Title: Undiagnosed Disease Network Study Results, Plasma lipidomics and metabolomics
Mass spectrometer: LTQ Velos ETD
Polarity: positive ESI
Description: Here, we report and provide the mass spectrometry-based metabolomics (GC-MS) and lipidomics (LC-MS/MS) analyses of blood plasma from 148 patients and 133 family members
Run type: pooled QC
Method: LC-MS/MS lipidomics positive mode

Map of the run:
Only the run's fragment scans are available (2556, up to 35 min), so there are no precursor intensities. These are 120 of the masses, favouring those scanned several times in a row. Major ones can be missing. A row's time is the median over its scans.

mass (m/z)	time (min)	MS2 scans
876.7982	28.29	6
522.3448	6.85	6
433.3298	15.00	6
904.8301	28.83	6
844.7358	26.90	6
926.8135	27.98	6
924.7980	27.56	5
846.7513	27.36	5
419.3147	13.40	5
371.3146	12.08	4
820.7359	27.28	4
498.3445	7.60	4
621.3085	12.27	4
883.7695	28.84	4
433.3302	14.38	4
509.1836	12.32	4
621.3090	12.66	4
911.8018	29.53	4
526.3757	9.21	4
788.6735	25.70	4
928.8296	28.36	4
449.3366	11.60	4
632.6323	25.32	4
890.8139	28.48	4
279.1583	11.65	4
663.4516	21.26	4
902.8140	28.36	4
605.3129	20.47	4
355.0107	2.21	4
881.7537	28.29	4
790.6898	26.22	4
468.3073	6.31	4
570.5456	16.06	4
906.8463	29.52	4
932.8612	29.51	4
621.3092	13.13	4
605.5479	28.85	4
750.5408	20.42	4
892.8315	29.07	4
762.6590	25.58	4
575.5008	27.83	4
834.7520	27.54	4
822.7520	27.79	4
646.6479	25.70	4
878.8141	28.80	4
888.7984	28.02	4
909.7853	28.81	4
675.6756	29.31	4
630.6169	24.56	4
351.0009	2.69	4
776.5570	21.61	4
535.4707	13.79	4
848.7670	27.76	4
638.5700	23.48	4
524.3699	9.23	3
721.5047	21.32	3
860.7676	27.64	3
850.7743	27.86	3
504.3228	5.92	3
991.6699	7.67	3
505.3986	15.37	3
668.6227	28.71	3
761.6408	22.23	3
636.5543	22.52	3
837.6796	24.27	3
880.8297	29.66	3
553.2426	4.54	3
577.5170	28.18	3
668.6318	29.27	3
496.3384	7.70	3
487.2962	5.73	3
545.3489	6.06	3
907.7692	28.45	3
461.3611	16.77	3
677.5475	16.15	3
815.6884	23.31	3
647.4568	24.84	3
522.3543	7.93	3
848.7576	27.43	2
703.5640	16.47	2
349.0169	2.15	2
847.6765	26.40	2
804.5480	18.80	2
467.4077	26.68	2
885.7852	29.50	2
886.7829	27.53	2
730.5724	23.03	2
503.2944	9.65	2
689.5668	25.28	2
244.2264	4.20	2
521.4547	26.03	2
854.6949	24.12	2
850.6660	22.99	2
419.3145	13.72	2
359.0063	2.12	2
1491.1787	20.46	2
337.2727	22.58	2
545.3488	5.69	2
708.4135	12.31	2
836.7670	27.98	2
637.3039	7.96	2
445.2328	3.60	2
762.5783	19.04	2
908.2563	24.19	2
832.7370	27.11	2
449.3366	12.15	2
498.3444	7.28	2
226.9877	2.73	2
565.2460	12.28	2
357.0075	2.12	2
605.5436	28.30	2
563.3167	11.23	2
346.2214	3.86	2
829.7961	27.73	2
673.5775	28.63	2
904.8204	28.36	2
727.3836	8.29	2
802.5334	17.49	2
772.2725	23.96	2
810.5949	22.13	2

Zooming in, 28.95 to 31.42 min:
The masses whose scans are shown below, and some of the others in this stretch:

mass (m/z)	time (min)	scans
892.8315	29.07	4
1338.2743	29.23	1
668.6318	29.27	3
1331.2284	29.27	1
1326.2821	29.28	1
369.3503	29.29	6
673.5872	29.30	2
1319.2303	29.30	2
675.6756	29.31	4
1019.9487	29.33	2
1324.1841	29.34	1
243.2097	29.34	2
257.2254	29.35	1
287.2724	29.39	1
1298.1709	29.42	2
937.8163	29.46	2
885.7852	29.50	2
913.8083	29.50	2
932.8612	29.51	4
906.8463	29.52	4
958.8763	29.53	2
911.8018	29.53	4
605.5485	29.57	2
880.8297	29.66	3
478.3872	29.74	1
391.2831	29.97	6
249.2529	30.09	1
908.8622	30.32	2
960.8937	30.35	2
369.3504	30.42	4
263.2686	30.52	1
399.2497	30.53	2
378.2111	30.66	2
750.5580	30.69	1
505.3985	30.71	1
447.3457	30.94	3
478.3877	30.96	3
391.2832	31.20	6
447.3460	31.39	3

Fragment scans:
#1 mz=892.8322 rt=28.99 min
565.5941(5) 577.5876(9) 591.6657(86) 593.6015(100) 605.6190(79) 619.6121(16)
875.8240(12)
Ion formula probably C56H110NO6+.

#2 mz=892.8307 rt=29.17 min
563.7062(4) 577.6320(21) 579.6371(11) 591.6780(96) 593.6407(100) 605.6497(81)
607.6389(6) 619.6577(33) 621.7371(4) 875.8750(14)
Ion formula probably C56H110NO6+.

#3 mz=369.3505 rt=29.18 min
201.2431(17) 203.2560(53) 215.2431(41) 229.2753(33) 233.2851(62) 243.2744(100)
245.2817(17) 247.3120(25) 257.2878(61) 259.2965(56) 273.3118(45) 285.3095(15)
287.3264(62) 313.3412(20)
Ion formula probably C27H45+. A better scan would help confirm this. Some main peaks are unassigned, so the spectrum may be mixed.

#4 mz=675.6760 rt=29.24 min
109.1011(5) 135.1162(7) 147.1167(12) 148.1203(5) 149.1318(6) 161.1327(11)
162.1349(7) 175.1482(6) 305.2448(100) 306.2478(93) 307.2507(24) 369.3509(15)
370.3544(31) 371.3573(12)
Fragments with one fitting formula: 161.1327 C12H17+, 149.1318 C11H17+, 147.1167 C11H15+, 135.1162 C10H15+, 109.1011 C8H13+.

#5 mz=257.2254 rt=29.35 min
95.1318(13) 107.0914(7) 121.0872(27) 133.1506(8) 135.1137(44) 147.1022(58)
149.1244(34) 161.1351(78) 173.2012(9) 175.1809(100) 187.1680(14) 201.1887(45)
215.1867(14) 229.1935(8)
Ion formula C19H29+; adduct and structure open. A better scan would help confirm this. Some main peaks are unassigned, so the spectrum may be mixed.

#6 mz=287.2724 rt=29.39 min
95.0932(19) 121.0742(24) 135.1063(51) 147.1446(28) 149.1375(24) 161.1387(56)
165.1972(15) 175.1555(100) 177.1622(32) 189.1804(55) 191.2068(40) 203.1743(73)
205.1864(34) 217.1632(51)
Ion formula C21H35+; adduct and structure open. A better scan would help confirm this. Some main peaks are unassigned, so the spectrum may be mixed.

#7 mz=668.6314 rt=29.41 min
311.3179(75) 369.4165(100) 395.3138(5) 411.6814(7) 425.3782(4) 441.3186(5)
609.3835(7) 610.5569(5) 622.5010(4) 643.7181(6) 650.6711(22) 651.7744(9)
Ion formula C45H82NO2+; adduct and structure open. A better scan would help confirm this.

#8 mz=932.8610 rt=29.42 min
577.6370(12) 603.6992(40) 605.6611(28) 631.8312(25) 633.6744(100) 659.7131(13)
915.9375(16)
Ion formula probably C59H114NO6+.

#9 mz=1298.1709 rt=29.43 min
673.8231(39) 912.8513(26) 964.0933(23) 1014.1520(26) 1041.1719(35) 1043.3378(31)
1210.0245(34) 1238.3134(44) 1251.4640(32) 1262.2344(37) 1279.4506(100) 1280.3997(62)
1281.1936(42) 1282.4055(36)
Ion formula C90H153O4+; adduct and structure open. Another ion of the same compound would help confirm this.

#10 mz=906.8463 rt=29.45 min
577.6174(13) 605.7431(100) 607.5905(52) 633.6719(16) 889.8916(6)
Ion formula C57H112NO6+; adduct and structure open. A better scan would help confirm this.

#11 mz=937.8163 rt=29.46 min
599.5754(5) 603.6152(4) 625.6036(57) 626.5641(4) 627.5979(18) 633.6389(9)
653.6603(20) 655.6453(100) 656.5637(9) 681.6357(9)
Ion formula C59H110NaO6+; adduct and structure open. A better scan would help confirm this.

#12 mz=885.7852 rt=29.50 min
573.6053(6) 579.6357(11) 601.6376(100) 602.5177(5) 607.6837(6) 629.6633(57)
Ion formula C55H106NaO6+; adduct and structure open. A better scan would help confirm this.

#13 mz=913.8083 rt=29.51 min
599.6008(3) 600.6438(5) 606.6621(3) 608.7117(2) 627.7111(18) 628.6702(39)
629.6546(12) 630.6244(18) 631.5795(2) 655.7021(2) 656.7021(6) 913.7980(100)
Ion formula probably C59H107O6+. What was isolated is the M+2 isotope of that ion.

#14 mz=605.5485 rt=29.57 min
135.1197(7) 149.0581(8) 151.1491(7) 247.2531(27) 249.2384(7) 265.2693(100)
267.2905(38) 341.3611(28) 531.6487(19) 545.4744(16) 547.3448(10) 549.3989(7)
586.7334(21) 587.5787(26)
Ion formula C39H73O4+; adduct and structure open. A better scan would help confirm this.

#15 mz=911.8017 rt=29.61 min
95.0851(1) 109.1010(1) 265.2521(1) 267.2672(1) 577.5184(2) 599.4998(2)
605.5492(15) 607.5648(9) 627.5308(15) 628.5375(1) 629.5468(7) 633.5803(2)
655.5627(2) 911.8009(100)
C57H108NaO6+; most likely C57H108O6 as [M+Na]+. No structure assigned. Confidence 0.87.
Peak assignments:
m/z 95.0851 C7H11+
m/z 109.1010 C8H13+
m/z 265.2521 C18H33O+
m/z 267.2672 C18H35O+
m/z 577.5184 C37H69O4+
m/z 599.4998 C37H68NaO4+
m/z 627.5308 C39H72NaO4+
m/z 655.5627 C41H76NaO4+
m/z 911.8009 precursor

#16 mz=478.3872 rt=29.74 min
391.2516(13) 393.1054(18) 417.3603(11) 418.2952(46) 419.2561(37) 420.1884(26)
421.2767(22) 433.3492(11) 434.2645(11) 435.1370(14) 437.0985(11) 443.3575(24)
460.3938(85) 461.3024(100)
Ion formula probably C29H52NO4+. A better scan would help confirm this.

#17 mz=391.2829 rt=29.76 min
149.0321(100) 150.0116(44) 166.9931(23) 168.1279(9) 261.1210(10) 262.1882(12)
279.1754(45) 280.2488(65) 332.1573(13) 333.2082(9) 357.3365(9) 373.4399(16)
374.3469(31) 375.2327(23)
Ion formula C24H39O4+; adduct and structure open. A better scan would help confirm this. Some main peaks are unassigned, so the spectrum may be mixed.

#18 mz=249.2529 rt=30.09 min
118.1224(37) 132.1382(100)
Fragments with one fitting formula: 132.1382 C7H18NO+, 118.1224 C6H16NO+.

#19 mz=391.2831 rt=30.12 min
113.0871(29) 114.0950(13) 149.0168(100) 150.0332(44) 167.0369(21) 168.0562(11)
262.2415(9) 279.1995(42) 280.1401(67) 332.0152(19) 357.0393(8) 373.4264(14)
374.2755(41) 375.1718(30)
Ion formula probably C24H39O4+. A better scan would help confirm this. Some main peaks are unassigned, so the spectrum may be mixed.

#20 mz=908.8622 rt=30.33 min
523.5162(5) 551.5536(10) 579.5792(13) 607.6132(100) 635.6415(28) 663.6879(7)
Ion formula C57H114NO6+; adduct and structure open.

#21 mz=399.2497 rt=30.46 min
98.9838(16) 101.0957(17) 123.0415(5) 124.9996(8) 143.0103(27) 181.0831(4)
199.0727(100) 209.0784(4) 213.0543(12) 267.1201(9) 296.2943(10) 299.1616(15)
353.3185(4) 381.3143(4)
Tentatively Tri(butoxyethyl)phosphate, CCCCOCCOP(=O)(OCCOCCCC)OCCOCCCC (C18H39O7P, [M+H]+). Confidence 0.54.
Possible structures for C18H39O7P [M+H]+ (probability):
Tri(butoxyethyl)phosphate, CCCCOCCOP(=O)(OCCOCCCC)OCCOCCCC (0.54)
other (0.46)
Peak assignments:
m/z 98.9838 H4O4P+
m/z 101.0957 C6H13O+
m/z 124.9996 C2H6O4P+
m/z 143.0103 C2H8O5P+
m/z 199.0727 C6H16O5P+
m/z 299.1616 C12H28O6P+

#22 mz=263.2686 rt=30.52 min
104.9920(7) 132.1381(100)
Ion formula probably C14H35N2O2+. Confidence 0.74.
Peak assignments:
m/z 132.1381 C7H18NO+

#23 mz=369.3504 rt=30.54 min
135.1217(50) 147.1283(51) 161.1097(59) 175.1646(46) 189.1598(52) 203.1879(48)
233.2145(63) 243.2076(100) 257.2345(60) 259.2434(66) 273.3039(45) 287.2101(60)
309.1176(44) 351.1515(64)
Ion formula probably C27H45+. A better scan would help confirm this. Some main peaks are unassigned, so the spectrum may be mixed.

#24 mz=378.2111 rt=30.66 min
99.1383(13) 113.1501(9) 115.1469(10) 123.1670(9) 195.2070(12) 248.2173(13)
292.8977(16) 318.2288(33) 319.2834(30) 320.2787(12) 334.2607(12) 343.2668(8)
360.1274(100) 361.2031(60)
Ion formula probably C17H32NO8+. A better scan would help confirm this.

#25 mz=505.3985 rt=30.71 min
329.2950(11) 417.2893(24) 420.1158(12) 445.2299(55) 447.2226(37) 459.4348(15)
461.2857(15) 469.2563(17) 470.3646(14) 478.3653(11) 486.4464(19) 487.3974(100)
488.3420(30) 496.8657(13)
Ion formula probably C30H53N2O4+. A better scan would help confirm this.

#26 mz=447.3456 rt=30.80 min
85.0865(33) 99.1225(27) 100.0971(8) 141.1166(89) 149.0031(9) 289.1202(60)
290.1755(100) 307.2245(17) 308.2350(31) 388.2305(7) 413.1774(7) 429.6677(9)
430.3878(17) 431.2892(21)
Ion formula probably C28H47O4+. Some main peaks are unassigned, so the spectrum may be mixed.

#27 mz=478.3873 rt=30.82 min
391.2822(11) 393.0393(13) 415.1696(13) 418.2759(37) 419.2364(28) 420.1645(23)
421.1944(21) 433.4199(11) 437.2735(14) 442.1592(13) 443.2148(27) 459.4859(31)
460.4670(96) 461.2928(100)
Ion formula probably C29H52NO4+.

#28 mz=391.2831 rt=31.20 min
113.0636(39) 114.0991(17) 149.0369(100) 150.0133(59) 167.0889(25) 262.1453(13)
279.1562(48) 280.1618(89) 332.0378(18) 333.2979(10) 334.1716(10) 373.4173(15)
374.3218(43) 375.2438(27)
Ion formula probably C24H39O4+. Some main peaks are unassigned, so the spectrum may be mixed.

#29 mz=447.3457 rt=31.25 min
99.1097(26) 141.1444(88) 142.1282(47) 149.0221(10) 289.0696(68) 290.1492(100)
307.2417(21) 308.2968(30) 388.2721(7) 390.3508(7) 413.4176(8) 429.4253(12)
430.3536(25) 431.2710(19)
Ion formula probably C28H47O4+. Some main peaks are unassigned, so the spectrum may be mixed.

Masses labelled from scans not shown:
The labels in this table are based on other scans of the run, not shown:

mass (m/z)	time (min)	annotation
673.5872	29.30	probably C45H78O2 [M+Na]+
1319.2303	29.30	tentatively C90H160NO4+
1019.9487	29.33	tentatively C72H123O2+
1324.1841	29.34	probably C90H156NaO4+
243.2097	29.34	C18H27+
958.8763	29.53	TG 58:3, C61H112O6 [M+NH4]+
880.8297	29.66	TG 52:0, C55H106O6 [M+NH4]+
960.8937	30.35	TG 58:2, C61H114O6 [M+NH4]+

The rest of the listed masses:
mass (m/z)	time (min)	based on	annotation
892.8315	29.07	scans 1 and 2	tentatively C56H110NO6+
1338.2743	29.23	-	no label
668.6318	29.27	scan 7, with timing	probably [M+NH4]+ of the molecule that gives 673.5872 (C45H78O2)
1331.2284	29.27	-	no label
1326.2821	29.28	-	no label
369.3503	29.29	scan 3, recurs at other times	tentatively C27H45+ (the spectrum may be mixed) (perhaps background, or a peak's tail)
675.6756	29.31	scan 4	no label
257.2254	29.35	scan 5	probably C19H29+ (the spectrum may be mixed)
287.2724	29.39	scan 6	probably C21H35+ (the spectrum may be mixed)
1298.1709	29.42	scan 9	probably C90H153O4+
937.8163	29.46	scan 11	probably C59H110NaO6+
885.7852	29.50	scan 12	probably C55H106NaO6+
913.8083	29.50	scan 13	perhaps an isotope peak of C59H107O6+
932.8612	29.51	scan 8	tentatively C59H114NO6+
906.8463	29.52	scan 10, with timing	probably [M+NH4]+ of the molecule that gives 911.8018 (C57H108O6)
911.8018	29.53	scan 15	probably C57H108O6 [M+Na]+
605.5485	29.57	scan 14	probably C39H73O4+
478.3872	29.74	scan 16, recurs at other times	tentatively C29H52NO4+ (perhaps background, or a peak's tail)
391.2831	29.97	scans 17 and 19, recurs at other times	probably C24H39O4+ (the spectrum may be mixed) (perhaps background, or a peak's tail)
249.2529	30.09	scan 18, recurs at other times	no label (perhaps background, or a peak's tail)
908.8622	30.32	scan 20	probably C57H114NO6+
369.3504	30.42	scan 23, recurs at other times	tentatively C27H45+ (the spectrum may be mixed) (perhaps background, or a peak's tail)
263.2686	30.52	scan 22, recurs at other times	tentatively C14H35N2O2+ (perhaps background, or a peak's tail)
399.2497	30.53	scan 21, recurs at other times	tentatively Tri(butoxyethyl)phosphate, C18H39O7P [M+H]+, usually a lab contaminant (perhaps background, or a peak's tail)
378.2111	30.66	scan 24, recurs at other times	tentatively C17H32NO8+ (perhaps background, or a peak's tail)
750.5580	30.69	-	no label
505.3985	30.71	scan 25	tentatively C30H53N2O4+
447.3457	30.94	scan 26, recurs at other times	tentatively C28H47O4+ (the spectrum may be mixed) (perhaps background, or a peak's tail)
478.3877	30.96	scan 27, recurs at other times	tentatively C29H52NO4+ (perhaps background, or a peak's tail)
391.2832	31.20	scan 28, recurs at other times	tentatively C24H39O4+ (the spectrum may be mixed) (perhaps background, or a peak's tail)
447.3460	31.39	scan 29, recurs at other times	tentatively C28H47O4+ (the spectrum may be mixed) (perhaps background, or a peak's tail)

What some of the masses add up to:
- At 29.30 min, 2 masses probably come from one molecule, C45H78O2: 673.5872 [M+Na]+ and 668.6318 [M+NH4]+.
- At 29.53 min, 2 masses probably come from one molecule, C57H108O6: 911.8018 [M+Na]+ and 906.8463 [M+NH4]+.